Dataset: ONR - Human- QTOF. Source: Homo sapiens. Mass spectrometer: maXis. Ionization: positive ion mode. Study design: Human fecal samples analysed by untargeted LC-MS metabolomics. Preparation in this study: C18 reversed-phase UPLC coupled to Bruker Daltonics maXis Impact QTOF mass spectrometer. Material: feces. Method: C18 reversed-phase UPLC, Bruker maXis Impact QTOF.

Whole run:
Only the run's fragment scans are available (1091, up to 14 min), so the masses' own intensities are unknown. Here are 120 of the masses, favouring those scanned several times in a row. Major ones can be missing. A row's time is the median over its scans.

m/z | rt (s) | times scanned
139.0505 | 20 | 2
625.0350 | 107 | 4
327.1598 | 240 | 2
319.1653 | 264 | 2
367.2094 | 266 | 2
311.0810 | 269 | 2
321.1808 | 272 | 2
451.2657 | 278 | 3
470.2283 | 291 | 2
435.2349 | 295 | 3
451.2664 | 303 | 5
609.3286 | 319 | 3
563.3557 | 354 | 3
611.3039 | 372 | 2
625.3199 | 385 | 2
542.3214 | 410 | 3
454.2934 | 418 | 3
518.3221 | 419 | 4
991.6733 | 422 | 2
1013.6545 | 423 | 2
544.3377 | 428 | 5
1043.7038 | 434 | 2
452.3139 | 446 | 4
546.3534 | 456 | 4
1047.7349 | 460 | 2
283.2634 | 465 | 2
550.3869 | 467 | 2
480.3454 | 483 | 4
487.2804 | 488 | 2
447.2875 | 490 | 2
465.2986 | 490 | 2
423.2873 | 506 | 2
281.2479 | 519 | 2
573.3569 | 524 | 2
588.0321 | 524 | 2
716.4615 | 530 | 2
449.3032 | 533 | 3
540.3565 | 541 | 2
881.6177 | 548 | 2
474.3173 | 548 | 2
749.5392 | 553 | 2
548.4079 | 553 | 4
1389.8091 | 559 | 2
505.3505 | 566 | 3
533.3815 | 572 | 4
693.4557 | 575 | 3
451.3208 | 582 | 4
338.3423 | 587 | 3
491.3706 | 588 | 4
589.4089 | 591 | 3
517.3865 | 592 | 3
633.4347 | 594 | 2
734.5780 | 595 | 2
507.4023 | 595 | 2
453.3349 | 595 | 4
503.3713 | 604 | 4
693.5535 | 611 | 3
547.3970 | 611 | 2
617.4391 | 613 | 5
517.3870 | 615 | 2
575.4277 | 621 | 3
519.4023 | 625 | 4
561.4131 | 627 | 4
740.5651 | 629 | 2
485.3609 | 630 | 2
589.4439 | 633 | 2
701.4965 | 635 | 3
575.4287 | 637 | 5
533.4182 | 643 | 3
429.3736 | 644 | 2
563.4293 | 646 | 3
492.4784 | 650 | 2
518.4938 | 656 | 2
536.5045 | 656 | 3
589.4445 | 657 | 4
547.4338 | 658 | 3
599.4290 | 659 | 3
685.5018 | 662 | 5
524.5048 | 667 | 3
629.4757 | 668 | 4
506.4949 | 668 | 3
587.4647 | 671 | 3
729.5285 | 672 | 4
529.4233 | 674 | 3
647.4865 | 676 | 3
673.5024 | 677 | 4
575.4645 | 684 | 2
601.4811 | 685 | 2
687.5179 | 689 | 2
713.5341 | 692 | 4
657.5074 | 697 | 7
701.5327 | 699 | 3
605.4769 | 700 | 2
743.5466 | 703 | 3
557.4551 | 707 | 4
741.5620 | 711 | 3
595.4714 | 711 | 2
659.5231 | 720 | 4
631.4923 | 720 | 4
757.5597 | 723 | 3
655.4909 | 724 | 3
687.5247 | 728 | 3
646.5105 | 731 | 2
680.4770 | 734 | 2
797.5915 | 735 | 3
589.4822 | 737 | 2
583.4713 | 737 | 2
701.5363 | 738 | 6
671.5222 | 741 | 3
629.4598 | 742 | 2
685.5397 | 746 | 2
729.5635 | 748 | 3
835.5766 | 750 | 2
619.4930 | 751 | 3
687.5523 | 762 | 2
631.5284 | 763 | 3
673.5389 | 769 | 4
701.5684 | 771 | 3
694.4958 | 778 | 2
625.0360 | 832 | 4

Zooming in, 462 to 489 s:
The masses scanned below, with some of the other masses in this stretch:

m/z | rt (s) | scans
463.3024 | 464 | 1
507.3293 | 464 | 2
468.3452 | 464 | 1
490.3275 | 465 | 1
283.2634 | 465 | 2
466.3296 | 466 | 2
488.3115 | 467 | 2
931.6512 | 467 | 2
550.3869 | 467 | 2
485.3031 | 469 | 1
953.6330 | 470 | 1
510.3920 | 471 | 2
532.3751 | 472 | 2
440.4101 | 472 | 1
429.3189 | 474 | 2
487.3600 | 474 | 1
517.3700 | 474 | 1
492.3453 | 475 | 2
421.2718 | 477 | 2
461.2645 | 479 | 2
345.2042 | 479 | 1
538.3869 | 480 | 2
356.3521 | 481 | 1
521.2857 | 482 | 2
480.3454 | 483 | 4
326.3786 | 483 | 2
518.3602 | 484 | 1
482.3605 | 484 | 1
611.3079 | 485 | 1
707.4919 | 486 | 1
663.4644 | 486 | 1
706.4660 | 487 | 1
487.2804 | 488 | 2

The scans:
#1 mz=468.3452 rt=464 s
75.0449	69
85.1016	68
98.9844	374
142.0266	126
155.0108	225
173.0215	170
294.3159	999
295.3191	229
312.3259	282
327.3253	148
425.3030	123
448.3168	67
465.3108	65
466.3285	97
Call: Likely the lipid LPE O-18:0 (C23H50NO6P, [M+H]+).
Fragment ions:
425.3030 C21H46O6P+ (C2H5N lost)
327.3253 C21H43O2+
312.3259 C20H42NO+
294.3159 C20H40N+
173.0215 C3H10O6P+
155.0108 C3H8O5P+
142.0266 C2H9NO4P+
98.9844 H4O4P+
85.1016 C6H13+
75.0449 C3H7O2+

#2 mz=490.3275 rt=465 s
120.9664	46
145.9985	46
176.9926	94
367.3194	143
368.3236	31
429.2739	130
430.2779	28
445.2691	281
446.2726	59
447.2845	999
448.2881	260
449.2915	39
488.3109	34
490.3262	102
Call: Comes out with scan 1, and together they fit one molecule, C23H50NO6P, as [M+H]+ there and [M+Na]+ here. Likely the lipid LPE O-18:0 (C23H50NO6P, [M+Na]+).
Fragment ions:
490.3262 C23H50NNaO6P+ precursor
447.2845 C21H45NaO6P+ (C2H5N lost)
445.2691 C21H43NaO6P+ (C2H7N lost)
429.2739 C21H43NaO5P+ (C2H7NO lost)
367.3194 C21H44NaO3+
176.9926 C3H7NaO5P+
145.9985 C2H6NNaO3P+

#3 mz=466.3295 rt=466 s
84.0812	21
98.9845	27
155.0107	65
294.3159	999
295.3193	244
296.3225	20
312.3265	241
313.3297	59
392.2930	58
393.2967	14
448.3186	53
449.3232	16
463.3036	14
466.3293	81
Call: The ion is C23H49NO6P+. Likely class: Glycerophospholipids.
Fragment ions:
466.3293 C23H49NO6P+ precursor
448.3186 C23H47NO5P+ (H2O lost)
392.2930 C20H43NO4P+ (C3H6O2 lost)
312.3265 C20H42NO+
294.3159 C20H40N+
155.0107 C3H8O5P+

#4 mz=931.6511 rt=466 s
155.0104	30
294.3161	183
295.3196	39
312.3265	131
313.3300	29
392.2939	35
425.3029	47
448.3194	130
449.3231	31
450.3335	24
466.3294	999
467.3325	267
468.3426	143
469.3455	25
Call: Best ion formula, uncertain: C46H97N2O12P2+.
Fragment ions:
466.3294 C23H49NO6P+
448.3194 C23H47NO5P+
312.3265 C20H42NO+
294.3161 C20H40N+

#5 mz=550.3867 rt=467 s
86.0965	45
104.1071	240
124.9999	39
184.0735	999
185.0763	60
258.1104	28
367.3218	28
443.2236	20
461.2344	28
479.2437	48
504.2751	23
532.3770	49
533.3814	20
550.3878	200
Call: Level 3: LPC 20:1 | C28H56NO7P | [M+H]+.
Fragment ions:
550.3878 C28H57NO7P+ precursor
532.3770 C28H55NO6P+ (H2O lost)
184.0735 C5H15NO4P+
104.1071 C5H14NO+
86.0965 C5H12N+

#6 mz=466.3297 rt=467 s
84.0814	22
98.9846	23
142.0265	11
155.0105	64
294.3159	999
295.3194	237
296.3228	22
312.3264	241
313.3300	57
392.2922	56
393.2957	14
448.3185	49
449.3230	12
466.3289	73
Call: The ion is C23H49NO6P+.
Fragment ions:
466.3289 C23H49NO6P+ precursor
448.3185 C23H47NO5P+ (H2O lost)
392.2922 C20H43NO4P+ (C3H6O2 lost)
312.3264 C20H42NO+
294.3159 C20H40N+
155.0105 C3H8O5P+

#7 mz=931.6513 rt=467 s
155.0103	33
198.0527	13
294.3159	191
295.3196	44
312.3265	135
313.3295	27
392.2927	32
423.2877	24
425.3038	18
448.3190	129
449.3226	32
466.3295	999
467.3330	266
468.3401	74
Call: Best ion formula, uncertain: C46H97N2O12P2+.
Fragment ions:
466.3295 C23H49NO6P+
448.3190 C23H47NO5P+
312.3265 C20H42NO+
294.3159 C20H40N+

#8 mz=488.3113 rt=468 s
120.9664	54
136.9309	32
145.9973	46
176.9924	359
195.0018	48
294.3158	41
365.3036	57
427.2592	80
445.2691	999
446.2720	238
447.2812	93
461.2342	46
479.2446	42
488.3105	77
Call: Tentatively the lipid LPE O-18:1 (C23H48NO6P, [M+Na]+).
Fragment ions:
488.3105 C23H48NNaO6P+ precursor
445.2691 C21H43NaO6P+ (C2H5N lost)
427.2592 C21H41NaO5P+ (C2H7NO lost)
365.3036 C21H42NaO3+
294.3158 C20H40N+
176.9924 C3H7NaO5P+
145.9973 C2H6NNaO3P+

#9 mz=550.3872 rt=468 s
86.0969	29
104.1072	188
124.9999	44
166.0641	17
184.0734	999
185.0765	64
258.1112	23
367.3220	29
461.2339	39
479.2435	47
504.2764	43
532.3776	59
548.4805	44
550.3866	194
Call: Lipid: LPC 20:1 (C28H56NO7P, [M+H]+).
Fragment ions:
550.3866 C28H57NO7P+ precursor
532.3776 C28H55NO6P+ (H2O lost)
184.0734 C5H15NO4P+
124.9999 C2H6O4P+
104.1072 C5H14NO+

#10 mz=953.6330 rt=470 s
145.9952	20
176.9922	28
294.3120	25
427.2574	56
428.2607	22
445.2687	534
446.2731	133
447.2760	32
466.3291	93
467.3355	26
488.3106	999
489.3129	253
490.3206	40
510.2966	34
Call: Appears at about the same time as scan 8, and the two masses fit one molecule, C23H48NO6P, as [M+Na]+ there and [2M+Na]+ here. That would make the ion C46H96N2NaO12P2+.

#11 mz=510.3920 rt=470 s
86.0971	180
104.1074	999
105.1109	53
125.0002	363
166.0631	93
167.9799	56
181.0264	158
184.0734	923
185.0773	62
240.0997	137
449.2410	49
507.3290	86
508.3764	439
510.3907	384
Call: Likely formula C26H56NO6P ([M+H]+, ion C26H57NO6P+).
Fragment ions:
510.3907 C26H57NO6P+ precursor
240.0997 C8H19NO5P+
184.0734 C5H15NO4P+
181.0264 C5H10O5P+
166.0631 C5H13NO3P+
125.0002 C2H6O4P+
104.1074 C5H14NO+
86.0971 C5H12N+

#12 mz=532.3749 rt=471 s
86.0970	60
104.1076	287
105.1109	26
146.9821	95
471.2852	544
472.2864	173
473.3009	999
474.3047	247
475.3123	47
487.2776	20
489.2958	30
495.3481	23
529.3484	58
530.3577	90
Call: Appears at about the same time as scan 11, and the two masses fit one molecule, C26H56NO6P, as [M+H]+ there and [M+Na]+ here. Tentatively the lipid LPC O-18:0 (C26H56NO6P, [M+Na]+).
Fragment ions:
473.3009 C23H47NaO6P+ (C3H9N lost)
146.9821 C2H5NaO4P+
104.1076 C5H14NO+
86.0970 C5H12N+

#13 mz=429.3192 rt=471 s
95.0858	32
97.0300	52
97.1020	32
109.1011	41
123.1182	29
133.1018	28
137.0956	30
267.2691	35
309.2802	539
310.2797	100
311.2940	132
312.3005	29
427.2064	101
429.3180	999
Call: By mass alone: 133.1018 C10H13+, 109.1011 C8H13+, 97.1020 C7H13+, 95.0858 C7H11+.

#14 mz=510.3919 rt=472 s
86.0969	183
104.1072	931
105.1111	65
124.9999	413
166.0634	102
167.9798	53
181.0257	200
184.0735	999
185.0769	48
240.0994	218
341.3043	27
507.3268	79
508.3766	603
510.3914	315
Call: Elutes with scan 12, and the two masses fit one molecule, C26H56NO6P, as [M+Na]+ there and [M+H]+ here. The ion is then C26H57NO6P+.
Fragment ions:
510.3914 C26H57NO6P+ precursor
240.0994 C8H19NO5P+
184.0735 C5H15NO4P+
181.0257 C5H10O5P+
166.0634 C5H13NO3P+
124.9999 C2H6O4P+
104.1072 C5H14NO+
86.0969 C5H12N+

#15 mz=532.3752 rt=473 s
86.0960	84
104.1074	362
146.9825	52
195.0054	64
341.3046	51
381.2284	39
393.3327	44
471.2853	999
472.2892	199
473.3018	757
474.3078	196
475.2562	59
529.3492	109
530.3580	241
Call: Elutes with scan 11, and together they fit one molecule, C26H56NO6P, as [M+H]+ there and [M+Na]+ here. The ion is then C26H56NNaO6P+.

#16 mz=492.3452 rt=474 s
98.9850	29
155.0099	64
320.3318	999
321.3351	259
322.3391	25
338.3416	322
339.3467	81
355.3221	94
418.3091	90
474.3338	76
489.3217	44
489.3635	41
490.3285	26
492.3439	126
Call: Likely the lipid LPE O-20:2 (C25H50NO6P, [M+H]+).
Fragment ions:
492.3439 C25H51NO6P+ precursor
474.3338 C25H49NO5P+ (H2O lost)
418.3091 C22H45NO4P+ (C3H6O2 lost)
355.3221 C22H43O3+
338.3416 C22H44NO+
320.3318 C22H42N+
155.0099 C3H8O5P+

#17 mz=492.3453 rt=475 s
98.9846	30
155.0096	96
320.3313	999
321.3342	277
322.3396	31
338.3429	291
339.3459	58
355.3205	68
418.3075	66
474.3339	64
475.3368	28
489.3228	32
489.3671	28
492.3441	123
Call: Likely the lipid LPE O-20:2 (C25H50NO6P, [M+H]+).
Fragment ions:
492.3441 C25H51NO6P+ precursor
474.3339 C25H49NO5P+ (H2O lost)
418.3075 C22H45NO4P+ (C3H6O2 lost)
355.3205 C22H43O3+
338.3429 C22H44NO+
320.3313 C22H42N+

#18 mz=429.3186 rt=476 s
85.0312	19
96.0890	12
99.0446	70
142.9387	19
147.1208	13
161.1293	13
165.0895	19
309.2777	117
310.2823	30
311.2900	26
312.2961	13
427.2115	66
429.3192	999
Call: By mass alone: 161.1293 C7H17N2O2+, 99.0446 C5H7O2+.

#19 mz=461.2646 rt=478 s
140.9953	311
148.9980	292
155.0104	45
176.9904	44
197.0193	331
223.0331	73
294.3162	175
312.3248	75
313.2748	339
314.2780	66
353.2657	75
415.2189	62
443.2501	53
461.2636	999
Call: Likely formula C21H43O7P ([M+Na]+, ion C21H43NaO7P+).
Possible structures for C21H43O7P [M+Na]+ (probability):
CCCCCCCCCCCCCCCC(=O)OCC(O)COP(=O)(O)OCC: 48%
CCCCCCCCCCCCCCCC(=O)OCC(O)COP(=O)(OC)OC: 9%
CCCCCCCCCCCCCCCC(=O)OC(CO)COP(=O)(O)OCC (in silico): 3%
other: 40%
Fragment ions:
461.2636 C21H43NaO7P+ precursor
353.2657 C19H38NaO4+
313.2748 C19H37O3+
197.0193 C3H11NaO6P+
148.9980 C2H7NaO4P+

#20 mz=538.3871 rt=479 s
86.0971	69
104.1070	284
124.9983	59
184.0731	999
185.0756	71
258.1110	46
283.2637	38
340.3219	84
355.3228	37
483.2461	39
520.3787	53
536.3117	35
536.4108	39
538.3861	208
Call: lysophosphatidylcholine; LPC 19:0; C27H56NO7P; [M+H]+.
Fragment ions:
538.3861 C27H57NO7P+ precursor
520.3787 C27H55NO6P+ (H2O lost)
340.3219 C21H42NO2+
258.1110 C8H21NO6P+
184.0731 C5H15NO4P+
104.1070 C5H14NO+
86.0971 C5H12N+

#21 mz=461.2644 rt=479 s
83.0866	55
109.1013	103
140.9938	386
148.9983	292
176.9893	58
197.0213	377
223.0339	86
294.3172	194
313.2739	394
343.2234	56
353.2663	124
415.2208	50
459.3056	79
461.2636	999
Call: Likely formula C21H43O7P ([M+Na]+, ion C21H43NaO7P+).

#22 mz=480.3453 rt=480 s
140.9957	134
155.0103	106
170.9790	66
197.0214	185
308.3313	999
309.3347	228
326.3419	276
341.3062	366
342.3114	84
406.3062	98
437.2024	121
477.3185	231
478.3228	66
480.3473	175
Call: Tentatively the lipid LPE O-19:1 (C24H50NO6P, [M+H]+).
Fragment ions:
480.3473 C24H51NO6P+ precursor
341.3062 C21H41O3+
326.3419 C21H44NO+
308.3313 C21H42N+
197.0214 C5H10O6P+
155.0103 C3H8O5P+
140.9957 C2H6O5P+

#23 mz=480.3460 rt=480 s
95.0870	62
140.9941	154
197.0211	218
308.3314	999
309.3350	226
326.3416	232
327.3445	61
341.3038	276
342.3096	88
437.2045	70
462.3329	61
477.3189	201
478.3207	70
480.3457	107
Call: Tentatively the lipid LPE O-19:1 (C24H50NO6P, [M+H]+).
Fragment ions:
480.3457 C24H51NO6P+ precursor
326.3416 C21H44NO+
308.3314 C21H42N+
197.0211 C5H10O6P+
140.9941 C2H6O5P+

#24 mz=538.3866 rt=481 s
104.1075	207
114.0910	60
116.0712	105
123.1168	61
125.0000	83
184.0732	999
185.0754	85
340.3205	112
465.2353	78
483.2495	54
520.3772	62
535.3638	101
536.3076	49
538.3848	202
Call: Lipid: LPC 19:0 (C27H56NO7P, [M+H]+).
Fragment ions:
538.3848 C27H57NO7P+ precursor
520.3772 C27H55NO6P+ (H2O lost)
340.3205 C21H42NO2+
184.0732 C5H15NO4P+
125.0000 C2H6O4P+
123.1168 C9H15+
116.0712 C5H10NO2+
114.0910 C6H12NO+
104.1075 C5H14NO+

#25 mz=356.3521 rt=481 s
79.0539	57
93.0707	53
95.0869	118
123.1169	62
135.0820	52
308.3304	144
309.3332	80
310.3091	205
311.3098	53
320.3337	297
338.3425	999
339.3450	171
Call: Likely formula C22H45NO2 ([M+H]+, ion C22H46NO2+).
Fragment ions:
338.3425 C22H44NO+ (H2O lost)
123.1169 C9H15+
93.0707 C7H9+
79.0539 C6H7+

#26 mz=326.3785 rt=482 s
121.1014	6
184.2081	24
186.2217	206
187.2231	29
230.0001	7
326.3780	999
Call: Didecyl-dimethylammonium, CCCCCCCCCC[N+](C)(C)CCCCCCCCCC or a close isomer (C22H48N, [M]+). Likely class: Organonitrogen compounds.
Fragment ions:
326.3780 C22H48N+ precursor
186.2217 C12H28N+

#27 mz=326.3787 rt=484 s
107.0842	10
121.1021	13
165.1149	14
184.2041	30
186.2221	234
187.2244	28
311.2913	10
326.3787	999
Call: Likely Didecyl-dimethylammonium, CCCCCCCCCC[N+](C)(C)CCCCCCCCCC or a close isomer (C22H48N, [M]+). This scan alone may not settle the call.
Fragment ions:
326.3787 C22H48N+ precursor
186.2221 C12H28N+

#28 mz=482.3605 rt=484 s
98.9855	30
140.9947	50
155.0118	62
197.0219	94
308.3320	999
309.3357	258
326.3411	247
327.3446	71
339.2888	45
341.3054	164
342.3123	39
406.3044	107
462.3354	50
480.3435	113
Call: Tentatively the lipid LPE O-19:0 (C24H52NO6P, [M+H]+).
Fragment ions:
341.3054 C21H41O3+
308.3320 C21H42N+
197.0219 C5H10O6P+
140.9947 C2H6O5P+

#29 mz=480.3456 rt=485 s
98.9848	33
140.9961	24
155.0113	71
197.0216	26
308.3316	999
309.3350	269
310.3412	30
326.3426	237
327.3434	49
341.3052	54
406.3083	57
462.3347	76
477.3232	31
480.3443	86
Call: Likely formula C24H50NO6P ([M+H]+, ion C24H51NO6P+).
Possible structures (probability):
CCCCCCCCCCCCCCC=CC(C[N+](C)(C)C)OP(=O)(O)OCC(O)CO as [M+H]+: 5%
CCCCCCCCC=CCCCCCCCCCNCCOP(=O)(O)OCC(O)CO as [M+H]+ (in silico): 5%
other: 90%
Fragment ions:
480.3443 C24H51NO6P+ precursor
462.3347 C24H49NO5P+ (H2O lost)
406.3083 C21H45NO4P+ (C3H6O2 lost)
341.3052 C21H41O3+
326.3426 C21H44NO+
308.3316 C21H42N+
155.0113 C3H8O5P+

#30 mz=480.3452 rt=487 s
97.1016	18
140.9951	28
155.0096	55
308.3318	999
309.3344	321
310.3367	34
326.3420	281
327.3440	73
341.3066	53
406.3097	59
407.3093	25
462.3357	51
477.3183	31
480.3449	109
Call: Likely formula C24H50NO6P ([M+H]+, ion C24H51NO6P+).
Possible structures (probability):
CCCCCCCCCCCCCCC=CC(C[N+](C)(C)C)OP(=O)(O)OCC(O)CO as [M+H]+: 5%
CCCCCCCCC=CCCCCCCCCCNCCOP(=O)(O)OCC(O)CO as [M+H]+ (in silico): 5%
other: 90%
Fragment ions:
480.3449 C24H51NO6P+ precursor
462.3357 C24H49NO5P+ (H2O lost)
406.3097 C21H45NO4P+ (C3H6O2 lost)
341.3066 C21H41O3+
326.3420 C21H44NO+
308.3318 C21H42N+

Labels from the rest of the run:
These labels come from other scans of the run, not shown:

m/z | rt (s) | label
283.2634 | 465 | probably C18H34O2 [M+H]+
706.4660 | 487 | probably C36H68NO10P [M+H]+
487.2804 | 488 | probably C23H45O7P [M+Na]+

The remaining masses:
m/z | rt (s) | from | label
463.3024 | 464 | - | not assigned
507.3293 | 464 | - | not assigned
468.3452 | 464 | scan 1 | likely LPE O-18:0, C23H50NO6P [M+H]+
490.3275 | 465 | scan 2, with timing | probably [M+Na]+ of the molecule that gives 468.3452 (likely LPE O-18:0)
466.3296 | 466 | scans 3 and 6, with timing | probably [M+H]+ of the molecule that gives 488.3115 (tentatively LPE O-18:1)
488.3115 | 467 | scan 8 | tentatively LPE O-18:1, C23H48NO6P [M+Na]+
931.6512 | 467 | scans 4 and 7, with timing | probably [2M+H]+ of the molecule that gives 488.3115 (tentatively LPE O-18:1)
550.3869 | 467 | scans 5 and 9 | LPC 20:1, C28H56NO7P [M+H]+
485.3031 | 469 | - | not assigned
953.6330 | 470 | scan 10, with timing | probably [2M+Na]+ of the molecule that gives 488.3115 (tentatively LPE O-18:1)
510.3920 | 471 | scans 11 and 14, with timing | probably [M+H]+ of the molecule that gives 532.3751 (tentatively LPC O-18:0)
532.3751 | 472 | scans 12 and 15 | tentatively LPC O-18:0, C26H56NO6P [M+Na]+
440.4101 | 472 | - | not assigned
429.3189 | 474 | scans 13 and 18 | not assigned
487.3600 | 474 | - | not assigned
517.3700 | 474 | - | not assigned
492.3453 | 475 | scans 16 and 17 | likely LPE O-20:2, C25H50NO6P [M+H]+
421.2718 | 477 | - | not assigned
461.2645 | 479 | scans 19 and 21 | probably C21H43O7P [M+Na]+
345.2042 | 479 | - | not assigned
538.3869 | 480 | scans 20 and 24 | LPC 19:0, C27H56NO7P [M+H]+
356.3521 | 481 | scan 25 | probably C22H45NO2 [M+H]+
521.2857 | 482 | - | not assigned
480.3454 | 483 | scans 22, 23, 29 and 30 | tentatively LPE O-19:1, C24H50NO6P [M+H]+
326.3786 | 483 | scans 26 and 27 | Didecyl-dimethylammonium or an isomer, C22H48N [M]+, usually a lab contaminant
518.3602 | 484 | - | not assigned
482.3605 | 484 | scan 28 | tentatively LPE O-19:0, C24H52NO6P [M+H]+
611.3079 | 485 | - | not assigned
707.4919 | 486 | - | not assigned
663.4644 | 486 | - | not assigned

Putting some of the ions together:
- At 464 s, 2 masses probably come from one molecule, likely LPE O-18:0 (C23H50NO6P): 468.3452 [M+H]+ and 490.3275 [M+Na]+.
- At 467 s, 4 masses probably come from one molecule, tentatively LPE O-18:1 (C23H48NO6P): 488.3115 [M+Na]+, 466.3296 [M+H]+, 931.6512 [2M+H]+ and 953.6330 [2M+Na]+.
- At 472 s, 2 masses probably come from one molecule, tentatively LPC O-18:0 (C26H56NO6P): 532.3751 [M+Na]+ and 510.3920 [M+H]+.